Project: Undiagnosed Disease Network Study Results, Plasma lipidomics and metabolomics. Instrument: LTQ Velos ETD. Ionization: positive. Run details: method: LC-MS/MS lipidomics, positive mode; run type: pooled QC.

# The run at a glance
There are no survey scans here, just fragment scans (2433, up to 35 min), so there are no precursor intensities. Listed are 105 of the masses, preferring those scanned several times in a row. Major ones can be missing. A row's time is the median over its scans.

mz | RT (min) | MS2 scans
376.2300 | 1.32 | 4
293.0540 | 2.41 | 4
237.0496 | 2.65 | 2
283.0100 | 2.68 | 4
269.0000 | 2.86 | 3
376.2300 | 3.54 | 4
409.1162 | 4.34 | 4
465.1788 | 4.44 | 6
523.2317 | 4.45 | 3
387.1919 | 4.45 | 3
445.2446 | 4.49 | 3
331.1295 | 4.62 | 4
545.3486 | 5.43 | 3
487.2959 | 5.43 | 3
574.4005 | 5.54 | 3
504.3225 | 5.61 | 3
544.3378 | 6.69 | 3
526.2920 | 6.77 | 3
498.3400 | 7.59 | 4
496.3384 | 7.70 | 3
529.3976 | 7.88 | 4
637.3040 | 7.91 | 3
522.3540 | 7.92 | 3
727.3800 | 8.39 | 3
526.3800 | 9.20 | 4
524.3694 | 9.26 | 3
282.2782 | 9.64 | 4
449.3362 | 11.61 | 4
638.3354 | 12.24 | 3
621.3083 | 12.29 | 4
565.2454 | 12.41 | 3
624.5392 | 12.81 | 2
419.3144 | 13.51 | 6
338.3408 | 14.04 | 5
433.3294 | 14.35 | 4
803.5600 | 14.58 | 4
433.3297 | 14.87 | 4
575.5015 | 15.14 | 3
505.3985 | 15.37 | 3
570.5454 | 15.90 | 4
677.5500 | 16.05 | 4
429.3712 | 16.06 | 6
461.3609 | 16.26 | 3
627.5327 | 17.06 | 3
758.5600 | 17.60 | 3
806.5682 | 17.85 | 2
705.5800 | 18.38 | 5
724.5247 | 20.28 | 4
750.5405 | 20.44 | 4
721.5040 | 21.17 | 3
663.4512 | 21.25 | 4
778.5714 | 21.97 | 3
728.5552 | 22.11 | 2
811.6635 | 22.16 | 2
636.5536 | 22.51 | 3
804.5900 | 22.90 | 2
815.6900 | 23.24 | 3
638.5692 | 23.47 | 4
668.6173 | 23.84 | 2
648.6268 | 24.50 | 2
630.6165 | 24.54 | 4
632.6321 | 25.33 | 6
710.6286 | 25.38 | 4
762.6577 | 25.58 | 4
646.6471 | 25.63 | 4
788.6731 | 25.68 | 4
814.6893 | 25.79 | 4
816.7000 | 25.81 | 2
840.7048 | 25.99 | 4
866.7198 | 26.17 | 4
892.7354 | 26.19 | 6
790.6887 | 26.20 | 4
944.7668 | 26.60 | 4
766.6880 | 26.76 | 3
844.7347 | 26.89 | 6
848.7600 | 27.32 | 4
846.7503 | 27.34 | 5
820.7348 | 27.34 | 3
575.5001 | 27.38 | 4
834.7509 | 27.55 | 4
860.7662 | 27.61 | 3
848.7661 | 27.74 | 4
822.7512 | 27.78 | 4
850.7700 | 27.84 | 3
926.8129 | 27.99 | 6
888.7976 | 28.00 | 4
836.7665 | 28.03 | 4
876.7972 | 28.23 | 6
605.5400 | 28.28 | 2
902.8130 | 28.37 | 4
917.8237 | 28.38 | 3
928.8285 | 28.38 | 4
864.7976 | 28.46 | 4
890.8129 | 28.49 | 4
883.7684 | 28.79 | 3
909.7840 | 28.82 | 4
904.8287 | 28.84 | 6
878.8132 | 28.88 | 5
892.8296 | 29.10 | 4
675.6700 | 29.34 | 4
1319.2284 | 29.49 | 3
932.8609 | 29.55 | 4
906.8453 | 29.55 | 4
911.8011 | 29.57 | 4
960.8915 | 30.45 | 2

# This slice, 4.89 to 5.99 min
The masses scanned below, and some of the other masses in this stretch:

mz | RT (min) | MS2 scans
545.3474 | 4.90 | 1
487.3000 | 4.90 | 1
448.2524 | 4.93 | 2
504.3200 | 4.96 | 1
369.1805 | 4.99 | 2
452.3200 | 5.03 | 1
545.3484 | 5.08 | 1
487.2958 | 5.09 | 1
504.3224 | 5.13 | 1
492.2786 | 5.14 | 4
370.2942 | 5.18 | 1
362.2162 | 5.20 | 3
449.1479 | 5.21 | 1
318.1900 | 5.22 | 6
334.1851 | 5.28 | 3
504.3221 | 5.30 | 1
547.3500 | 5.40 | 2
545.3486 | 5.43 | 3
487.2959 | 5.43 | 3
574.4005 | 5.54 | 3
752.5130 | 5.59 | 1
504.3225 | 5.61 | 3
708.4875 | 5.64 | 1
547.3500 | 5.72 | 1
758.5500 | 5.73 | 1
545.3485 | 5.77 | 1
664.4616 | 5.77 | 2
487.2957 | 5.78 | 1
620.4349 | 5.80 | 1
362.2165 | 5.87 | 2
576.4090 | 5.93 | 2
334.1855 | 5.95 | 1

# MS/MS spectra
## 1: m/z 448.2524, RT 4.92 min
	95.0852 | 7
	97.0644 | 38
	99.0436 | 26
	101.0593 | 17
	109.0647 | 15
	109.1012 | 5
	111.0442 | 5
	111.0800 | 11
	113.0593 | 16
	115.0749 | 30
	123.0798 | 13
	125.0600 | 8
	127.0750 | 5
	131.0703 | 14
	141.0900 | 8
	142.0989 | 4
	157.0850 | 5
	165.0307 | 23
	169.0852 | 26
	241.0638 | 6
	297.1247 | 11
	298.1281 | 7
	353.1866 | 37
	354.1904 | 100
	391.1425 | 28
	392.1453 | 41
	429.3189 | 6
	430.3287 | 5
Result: Small ions: 115.0749 C6H11O2+, 113.0593 C6H9O2+, 101.0593 C5H9O2+, 99.0436 C5H7O2+, 97.0644 C6H9O+. Formula: undetermined. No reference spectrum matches.

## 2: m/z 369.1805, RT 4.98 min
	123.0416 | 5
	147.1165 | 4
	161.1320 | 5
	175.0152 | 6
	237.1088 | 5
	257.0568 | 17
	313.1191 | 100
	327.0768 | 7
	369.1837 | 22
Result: Neutral losses: C4H8 to 313.1191. Best ion formula, uncertain: C21H25N2O4+. This scan alone may not settle the call.

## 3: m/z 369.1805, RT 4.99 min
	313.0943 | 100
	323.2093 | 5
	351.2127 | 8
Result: Best ion formula, uncertain: C21H25N2O4+. This scan alone may not settle the call. Some main peaks are unassigned, so the spectrum may be mixed.

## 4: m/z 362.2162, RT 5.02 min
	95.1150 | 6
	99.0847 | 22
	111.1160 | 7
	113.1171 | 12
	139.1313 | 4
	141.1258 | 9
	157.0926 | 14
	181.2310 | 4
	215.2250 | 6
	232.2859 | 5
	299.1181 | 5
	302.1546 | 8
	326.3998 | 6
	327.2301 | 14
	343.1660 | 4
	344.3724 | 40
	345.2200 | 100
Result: Ion formula C17H32NO7+; adduct and structure open. This scan alone may not settle the call. Some main peaks are unassigned, so the spectrum may be mixed.

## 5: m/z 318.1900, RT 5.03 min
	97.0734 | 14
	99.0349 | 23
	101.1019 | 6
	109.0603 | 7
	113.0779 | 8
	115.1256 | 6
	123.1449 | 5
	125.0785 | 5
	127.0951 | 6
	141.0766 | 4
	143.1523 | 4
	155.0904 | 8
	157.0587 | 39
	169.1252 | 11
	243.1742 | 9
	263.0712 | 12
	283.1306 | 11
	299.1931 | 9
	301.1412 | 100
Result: Ion formula C15H28NO6+; adduct and structure open. This scan alone may not settle the call.

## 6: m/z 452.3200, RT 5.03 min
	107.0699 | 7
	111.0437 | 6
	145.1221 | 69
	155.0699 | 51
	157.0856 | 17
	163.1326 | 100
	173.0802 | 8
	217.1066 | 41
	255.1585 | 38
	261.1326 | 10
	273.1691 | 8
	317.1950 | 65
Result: Fragments: 217.1066 C10H17O5+, 173.0802 C8H13O4+, 163.1326 C8H19O3+, 157.0856 C8H13O3+, 155.0699 C8H11O3+, 145.1221 C8H17O2+. [M+NH4]+ of C22H42O8, probably Bis[2-(2-butoxyethoxy)ethyl] hexandioate, CCCCOCCOCCOC(=O)CCCCC(=O)OCCOCCOCCCC. Confidence 0.72.
Structure candidates for C22H42O8 [M+NH4]+, most likely first:
Bis[2-(2-butoxyethoxy)ethyl] hexandioate, CCCCOCCOCCOC(=O)CCCCC(=O)OCCOCCOCCCC (0.72)
bis[2-[2-(2-methylpropoxy)ethoxy]ethyl] hexanedioate, CC(C)COCCOCCOC(=O)CCCCC(=O)OCCOCCOCC(C)C (0.07)
bis[2-(2-butoxyethoxy)ethyl] 3-methylpentanedioate, CCCCOCCOCCOC(=O)CC(C)CC(=O)OCCOCCOCCCC (0.03)
none of these (0.18)

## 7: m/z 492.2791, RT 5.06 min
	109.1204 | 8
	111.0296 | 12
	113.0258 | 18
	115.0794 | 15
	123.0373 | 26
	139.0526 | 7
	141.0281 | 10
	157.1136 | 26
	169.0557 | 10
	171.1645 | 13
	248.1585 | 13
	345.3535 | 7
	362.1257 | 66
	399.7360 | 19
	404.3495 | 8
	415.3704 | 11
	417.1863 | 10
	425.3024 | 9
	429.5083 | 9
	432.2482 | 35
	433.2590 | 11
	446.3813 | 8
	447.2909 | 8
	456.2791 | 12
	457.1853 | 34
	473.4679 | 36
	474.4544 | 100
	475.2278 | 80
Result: Ion formula C23H42NO10+; adduct and structure open. This scan alone may not settle the call.

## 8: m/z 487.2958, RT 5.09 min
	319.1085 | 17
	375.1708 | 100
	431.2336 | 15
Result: Neutral losses: C4H8 to 431.2336. Fragments: 375.1708 C21H28O4P+, 319.1085 C17H20O4P+. Tentatively CC(C)(C)c1cc2c(c(C(C)(C)C)c1)OP(=O)(O)Oc1c(cc(C(C)(C)C)cc1C(C)(C)C)C2 (C29H43O4P, [M+H]+). Confidence 0.54.
Structure candidates for C29H43O4P [M+H]+, most likely first:
CC(C)(C)c1cc2c(c(C(C)(C)C)c1)OP(=O)(O)Oc1c(cc(C(C)(C)C)cc1C(C)(C)C)C2 (0.54)
CC(C)(C)c1ccc2c(C(C)(C)C)c1Cc1c(C(C)(C)C)ccc(c1C(C)(C)C)OP(=O)(O)O2 (0.04)
COP1(=O)Oc2c(cc(C(C)(C)C)cc2C(C)(C)C)-c2cc(C(C)(C)C)cc(C(C)(C)C)c2O1 (0.04)
CC(C)(C)c1cc2c(c(C(C)(C)C)c1)Cc1c(cc(C(C)(C)C)cc1C(C)(C)C)OP(=O)(O)O2 (0.04)
none of these (0.34)

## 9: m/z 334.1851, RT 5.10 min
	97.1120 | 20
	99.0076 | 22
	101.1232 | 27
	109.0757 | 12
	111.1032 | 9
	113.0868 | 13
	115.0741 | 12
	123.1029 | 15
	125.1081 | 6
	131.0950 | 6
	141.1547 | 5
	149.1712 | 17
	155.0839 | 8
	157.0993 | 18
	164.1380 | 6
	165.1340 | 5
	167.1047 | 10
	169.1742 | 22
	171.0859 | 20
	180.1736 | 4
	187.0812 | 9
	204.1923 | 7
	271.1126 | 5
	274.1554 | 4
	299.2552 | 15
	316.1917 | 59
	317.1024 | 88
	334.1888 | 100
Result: Small ions: 109.0757 C6H9N2+, 99.0076 C4H3O3+. Formula: undetermined. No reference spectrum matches.

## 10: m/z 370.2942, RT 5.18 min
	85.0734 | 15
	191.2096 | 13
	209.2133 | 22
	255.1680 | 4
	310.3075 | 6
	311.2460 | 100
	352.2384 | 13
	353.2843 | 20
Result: Best ion formula, uncertain: C21H40NO4+.

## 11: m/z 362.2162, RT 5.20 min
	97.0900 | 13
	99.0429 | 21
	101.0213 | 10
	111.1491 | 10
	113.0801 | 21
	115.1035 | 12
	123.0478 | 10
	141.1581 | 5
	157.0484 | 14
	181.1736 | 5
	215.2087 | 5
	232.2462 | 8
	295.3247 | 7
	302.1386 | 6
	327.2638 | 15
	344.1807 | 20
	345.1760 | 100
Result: Ion formula C17H32NO7+; adduct and structure open. This scan alone may not settle the call.

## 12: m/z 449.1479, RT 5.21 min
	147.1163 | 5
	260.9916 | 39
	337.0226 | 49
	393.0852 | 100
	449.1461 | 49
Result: Neutral losses: C4H8 to 393.0852. Formula candidates: C20H25N4O6S+ 0.29. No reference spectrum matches.

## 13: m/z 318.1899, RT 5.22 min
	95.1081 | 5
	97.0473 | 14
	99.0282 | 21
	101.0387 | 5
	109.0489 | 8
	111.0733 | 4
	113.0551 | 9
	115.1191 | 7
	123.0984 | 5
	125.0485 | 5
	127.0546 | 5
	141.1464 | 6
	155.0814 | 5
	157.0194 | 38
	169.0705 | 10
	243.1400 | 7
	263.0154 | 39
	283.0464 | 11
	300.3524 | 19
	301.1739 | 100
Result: Ion formula C15H28NO6+; adduct and structure open. This scan alone may not settle the call. Some main peaks are unassigned, so the spectrum may be mixed.

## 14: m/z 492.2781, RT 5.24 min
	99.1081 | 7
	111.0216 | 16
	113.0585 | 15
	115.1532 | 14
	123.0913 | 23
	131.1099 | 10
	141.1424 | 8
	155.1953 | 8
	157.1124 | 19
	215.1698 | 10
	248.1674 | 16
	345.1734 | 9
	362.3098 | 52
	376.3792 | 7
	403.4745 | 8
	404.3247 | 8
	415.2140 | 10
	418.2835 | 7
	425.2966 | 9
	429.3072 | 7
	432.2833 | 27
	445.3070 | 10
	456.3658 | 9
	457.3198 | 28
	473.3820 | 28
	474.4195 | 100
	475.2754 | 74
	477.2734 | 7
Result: Ion formula C23H42NO10+; adduct and structure open. This scan alone may not settle the call.

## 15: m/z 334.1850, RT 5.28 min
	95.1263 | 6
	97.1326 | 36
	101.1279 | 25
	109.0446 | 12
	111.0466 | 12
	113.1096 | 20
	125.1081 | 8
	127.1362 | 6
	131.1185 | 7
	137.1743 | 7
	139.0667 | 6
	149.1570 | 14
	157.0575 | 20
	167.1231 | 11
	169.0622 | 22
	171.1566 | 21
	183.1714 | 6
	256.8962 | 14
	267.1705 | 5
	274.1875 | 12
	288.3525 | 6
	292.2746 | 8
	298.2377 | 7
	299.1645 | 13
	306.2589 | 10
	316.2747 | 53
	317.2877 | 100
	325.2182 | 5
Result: Ion formula C15H28NO7+; adduct and structure open. This scan alone may not settle the call. Some main peaks are unassigned, so the spectrum may be mixed.

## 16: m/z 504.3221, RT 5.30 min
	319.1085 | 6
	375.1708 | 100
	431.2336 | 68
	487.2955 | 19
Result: Neutral losses: NH3 to 487.2955. Peaks explained: 487.2955 C29H44O4P+, 431.2336 C25H36O4P+, 375.1708 C21H28O4P+, 319.1085 C17H20O4P+. Best ion formula, uncertain: C29H47NO4P+. Confidence 0.59.
Structure candidates for C29H43O4P [M+NH4]+, most likely first:
CC(C)(C)c1cc2c(c(C(C)(C)C)c1)OP(=O)(O)Oc1c(cc(C(C)(C)C)cc1C(C)(C)C)C2 (0.47)
none of these (0.53)

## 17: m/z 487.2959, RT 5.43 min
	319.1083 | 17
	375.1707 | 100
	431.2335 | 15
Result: Neutral losses: C4H8 to 431.2335. Fragments: 431.2335 C25H36O4P+, 375.1707 C21H28O4P+, 319.1083 C17H20O4P+. Tentatively CC(C)(C)c1cc2c(c(C(C)(C)C)c1)OP(=O)(O)Oc1c(cc(C(C)(C)C)cc1C(C)(C)C)C2 (C29H43O4P, [M+H]+). Confidence 0.54.
Structure candidates for C29H43O4P [M+H]+, most likely first:
CC(C)(C)c1cc2c(c(C(C)(C)C)c1)OP(=O)(O)Oc1c(cc(C(C)(C)C)cc1C(C)(C)C)C2 (0.54)
CC(C)(C)c1ccc2c(C(C)(C)C)c1Cc1c(C(C)(C)C)ccc(c1C(C)(C)C)OP(=O)(O)O2 (0.04)
COP1(=O)Oc2c(cc(C(C)(C)C)cc2C(C)(C)C)-c2cc(C(C)(C)C)cc(C(C)(C)C)c2O1 (0.04)
CC(C)(C)c1cc2c(c(C(C)(C)C)c1)Cc1c(cc(C(C)(C)C)cc1C(C)(C)C)OP(=O)(O)O2 (0.04)
none of these (0.34)

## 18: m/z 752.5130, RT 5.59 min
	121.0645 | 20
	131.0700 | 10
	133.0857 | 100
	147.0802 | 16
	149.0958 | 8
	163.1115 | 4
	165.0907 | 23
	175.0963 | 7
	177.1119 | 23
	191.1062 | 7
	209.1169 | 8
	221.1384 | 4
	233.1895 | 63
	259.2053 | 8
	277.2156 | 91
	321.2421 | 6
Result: Assigned product ions: 277.2156 C18H29O2+, 233.1895 C16H25O+, 177.1119 C8H17O4+, 133.0857 C6H13O3+. Tentatively CC(C)(C)CC(C)(C)c1ccc(OCCOCCOCCOCCOCCOCCOCCOCCOCCOCCOCCOCCO)cc1 or a related isomer (C38H70O13, [M+NH4]+). Confidence 0.51.
Structure candidates for C38H70O13 [M+NH4]+, most likely first:
CC(C)(C)CC(C)(C)c1ccc(OCCOCCOCCOCCOCCOCCOCCOCCOCCOCCOCCOCCO)cc1 (0.42)
CCCCCCCCc1ccc(OCCOCCOCCOCCOCCOCCOCCOCCOCCOCCOCCOCCO)cc1 (0.17)
none of these (0.41)

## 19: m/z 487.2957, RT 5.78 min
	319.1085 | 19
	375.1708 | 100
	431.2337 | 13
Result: Neutral losses: C4H8 to 431.2337. Peaks explained: 431.2337 C25H36O4P+, 375.1708 C21H28O4P+, 319.1085 C17H20O4P+. Tentatively CC(C)(C)c1cc2c(c(C(C)(C)C)c1)OP(=O)(O)Oc1c(cc(C(C)(C)C)cc1C(C)(C)C)C2 (C29H43O4P, [M+H]+). Confidence 0.53.
Structure candidates for C29H43O4P [M+H]+, most likely first:
CC(C)(C)c1cc2c(c(C(C)(C)C)c1)OP(=O)(O)Oc1c(cc(C(C)(C)C)cc1C(C)(C)C)C2 (0.53)
CC(C)(C)c1ccc2c(C(C)(C)C)c1Cc1c(C(C)(C)C)ccc(c1C(C)(C)C)OP(=O)(O)O2 (0.04)
COP1(=O)Oc2c(cc(C(C)(C)C)cc2C(C)(C)C)-c2cc(C(C)(C)C)cc(C(C)(C)C)c2O1 (0.04)
CC(C)(C)c1cc2c(c(C(C)(C)C)c1)Cc1c(cc(C(C)(C)C)cc1C(C)(C)C)OP(=O)(O)O2 (0.04)
none of these (0.35)

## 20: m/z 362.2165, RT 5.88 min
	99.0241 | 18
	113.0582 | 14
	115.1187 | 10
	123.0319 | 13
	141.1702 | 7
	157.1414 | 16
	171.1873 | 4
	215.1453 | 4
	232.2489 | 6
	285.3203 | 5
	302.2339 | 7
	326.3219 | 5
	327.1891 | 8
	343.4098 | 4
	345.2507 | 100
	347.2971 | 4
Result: Ion formula C17H32NO7+; adduct and structure open. This scan alone may not settle the call.

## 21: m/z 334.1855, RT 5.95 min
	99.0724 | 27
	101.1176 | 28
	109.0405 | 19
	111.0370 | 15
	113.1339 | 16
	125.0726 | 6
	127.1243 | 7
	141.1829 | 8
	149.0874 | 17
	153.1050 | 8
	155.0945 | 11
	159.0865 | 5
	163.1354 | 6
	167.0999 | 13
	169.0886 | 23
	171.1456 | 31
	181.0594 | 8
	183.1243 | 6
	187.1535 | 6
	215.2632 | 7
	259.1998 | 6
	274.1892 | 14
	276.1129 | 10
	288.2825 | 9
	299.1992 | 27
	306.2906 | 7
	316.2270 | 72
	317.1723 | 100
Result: Best ion formula, uncertain: C15H28NO7+. This scan alone may not settle the call.

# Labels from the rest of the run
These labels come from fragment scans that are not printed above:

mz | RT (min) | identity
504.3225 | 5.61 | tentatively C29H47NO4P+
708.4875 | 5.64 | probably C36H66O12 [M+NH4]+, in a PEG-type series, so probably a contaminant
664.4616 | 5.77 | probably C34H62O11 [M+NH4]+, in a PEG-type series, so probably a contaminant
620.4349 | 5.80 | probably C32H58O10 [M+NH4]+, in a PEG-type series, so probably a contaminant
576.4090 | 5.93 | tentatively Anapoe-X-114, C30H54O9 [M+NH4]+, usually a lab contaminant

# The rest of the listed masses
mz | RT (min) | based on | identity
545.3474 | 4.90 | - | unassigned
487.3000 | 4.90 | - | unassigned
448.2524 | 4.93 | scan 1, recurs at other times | unassigned (perhaps background, or a peak's tail)
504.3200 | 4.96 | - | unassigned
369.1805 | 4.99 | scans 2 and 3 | tentatively C21H25N2O4+
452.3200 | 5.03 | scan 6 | likely Bis[2-(2-butoxyethoxy)ethyl] hexandioate, C22H42O8 [M+NH4]+, usually a lab contaminant
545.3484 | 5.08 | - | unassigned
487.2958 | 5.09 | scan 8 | tentatively CC(C)(C)c1cc2c(c(C(C)(C)C)c1)OP(=O)(O)Oc1c(cc(C(C)(C)C)cc1C(C)(C)C)C2, C29H43O4P [M+H]+, usually a lab contaminant
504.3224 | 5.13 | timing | probably [M+NH4]+ of the molecule that gives 487.2958 (C29H43O4P), usually a lab contaminant
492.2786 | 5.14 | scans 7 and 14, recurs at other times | probably C23H42NO10+ (perhaps background, or a peak's tail)
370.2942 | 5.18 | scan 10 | tentatively C21H40NO4+
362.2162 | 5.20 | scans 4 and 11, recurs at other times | probably C17H32NO7+ (the spectrum may be mixed) (perhaps background, or a peak's tail)
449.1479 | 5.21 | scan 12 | unassigned
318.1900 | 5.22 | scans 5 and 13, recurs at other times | probably C15H28NO6+ (perhaps background, or a peak's tail)
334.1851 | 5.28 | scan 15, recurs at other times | probably C15H28NO7+ (the spectrum may be mixed) (perhaps background, or a peak's tail)
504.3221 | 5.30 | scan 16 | tentatively C29H47NO4P+
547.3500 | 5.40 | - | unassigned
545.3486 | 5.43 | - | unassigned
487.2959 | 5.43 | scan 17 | tentatively CC(C)(C)c1cc2c(c(C(C)(C)C)c1)OP(=O)(O)Oc1c(cc(C(C)(C)C)cc1C(C)(C)C)C2, C29H43O4P [M+H]+, usually a lab contaminant
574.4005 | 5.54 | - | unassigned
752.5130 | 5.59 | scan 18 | tentatively CC(C)(C)CC(C)(C)c1ccc(OCCOCCOCCOCCOCCOCCOCCOCCOCCOCCOCCOCCO)cc1 or an isomer, C38H70O13 [M+NH4]+, usually a lab contaminant
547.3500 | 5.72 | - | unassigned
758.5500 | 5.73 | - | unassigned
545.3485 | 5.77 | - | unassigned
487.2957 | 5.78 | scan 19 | tentatively CC(C)(C)c1cc2c(c(C(C)(C)C)c1)OP(=O)(O)Oc1c(cc(C(C)(C)C)cc1C(C)(C)C)C2, C29H43O4P [M+H]+, usually a lab contaminant
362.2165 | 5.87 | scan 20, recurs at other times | probably C17H32NO7+ (perhaps background, or a peak's tail)
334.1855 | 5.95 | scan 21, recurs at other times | tentatively C15H28NO7+ (perhaps background, or a peak's tail)

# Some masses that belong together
- At 5.09 min, 2 masses probably come from one molecule, tentatively CC(C)(C)c1cc2c(c(C(C)(C)C)c1)OP(=O)(O)Oc1c(cc(C(C)(C)C)cc1C(C)(C)C)C2 (C29H43O4P), usually a lab contaminant: 487.2958 [M+H]+ and 504.3224 [M+NH4]+.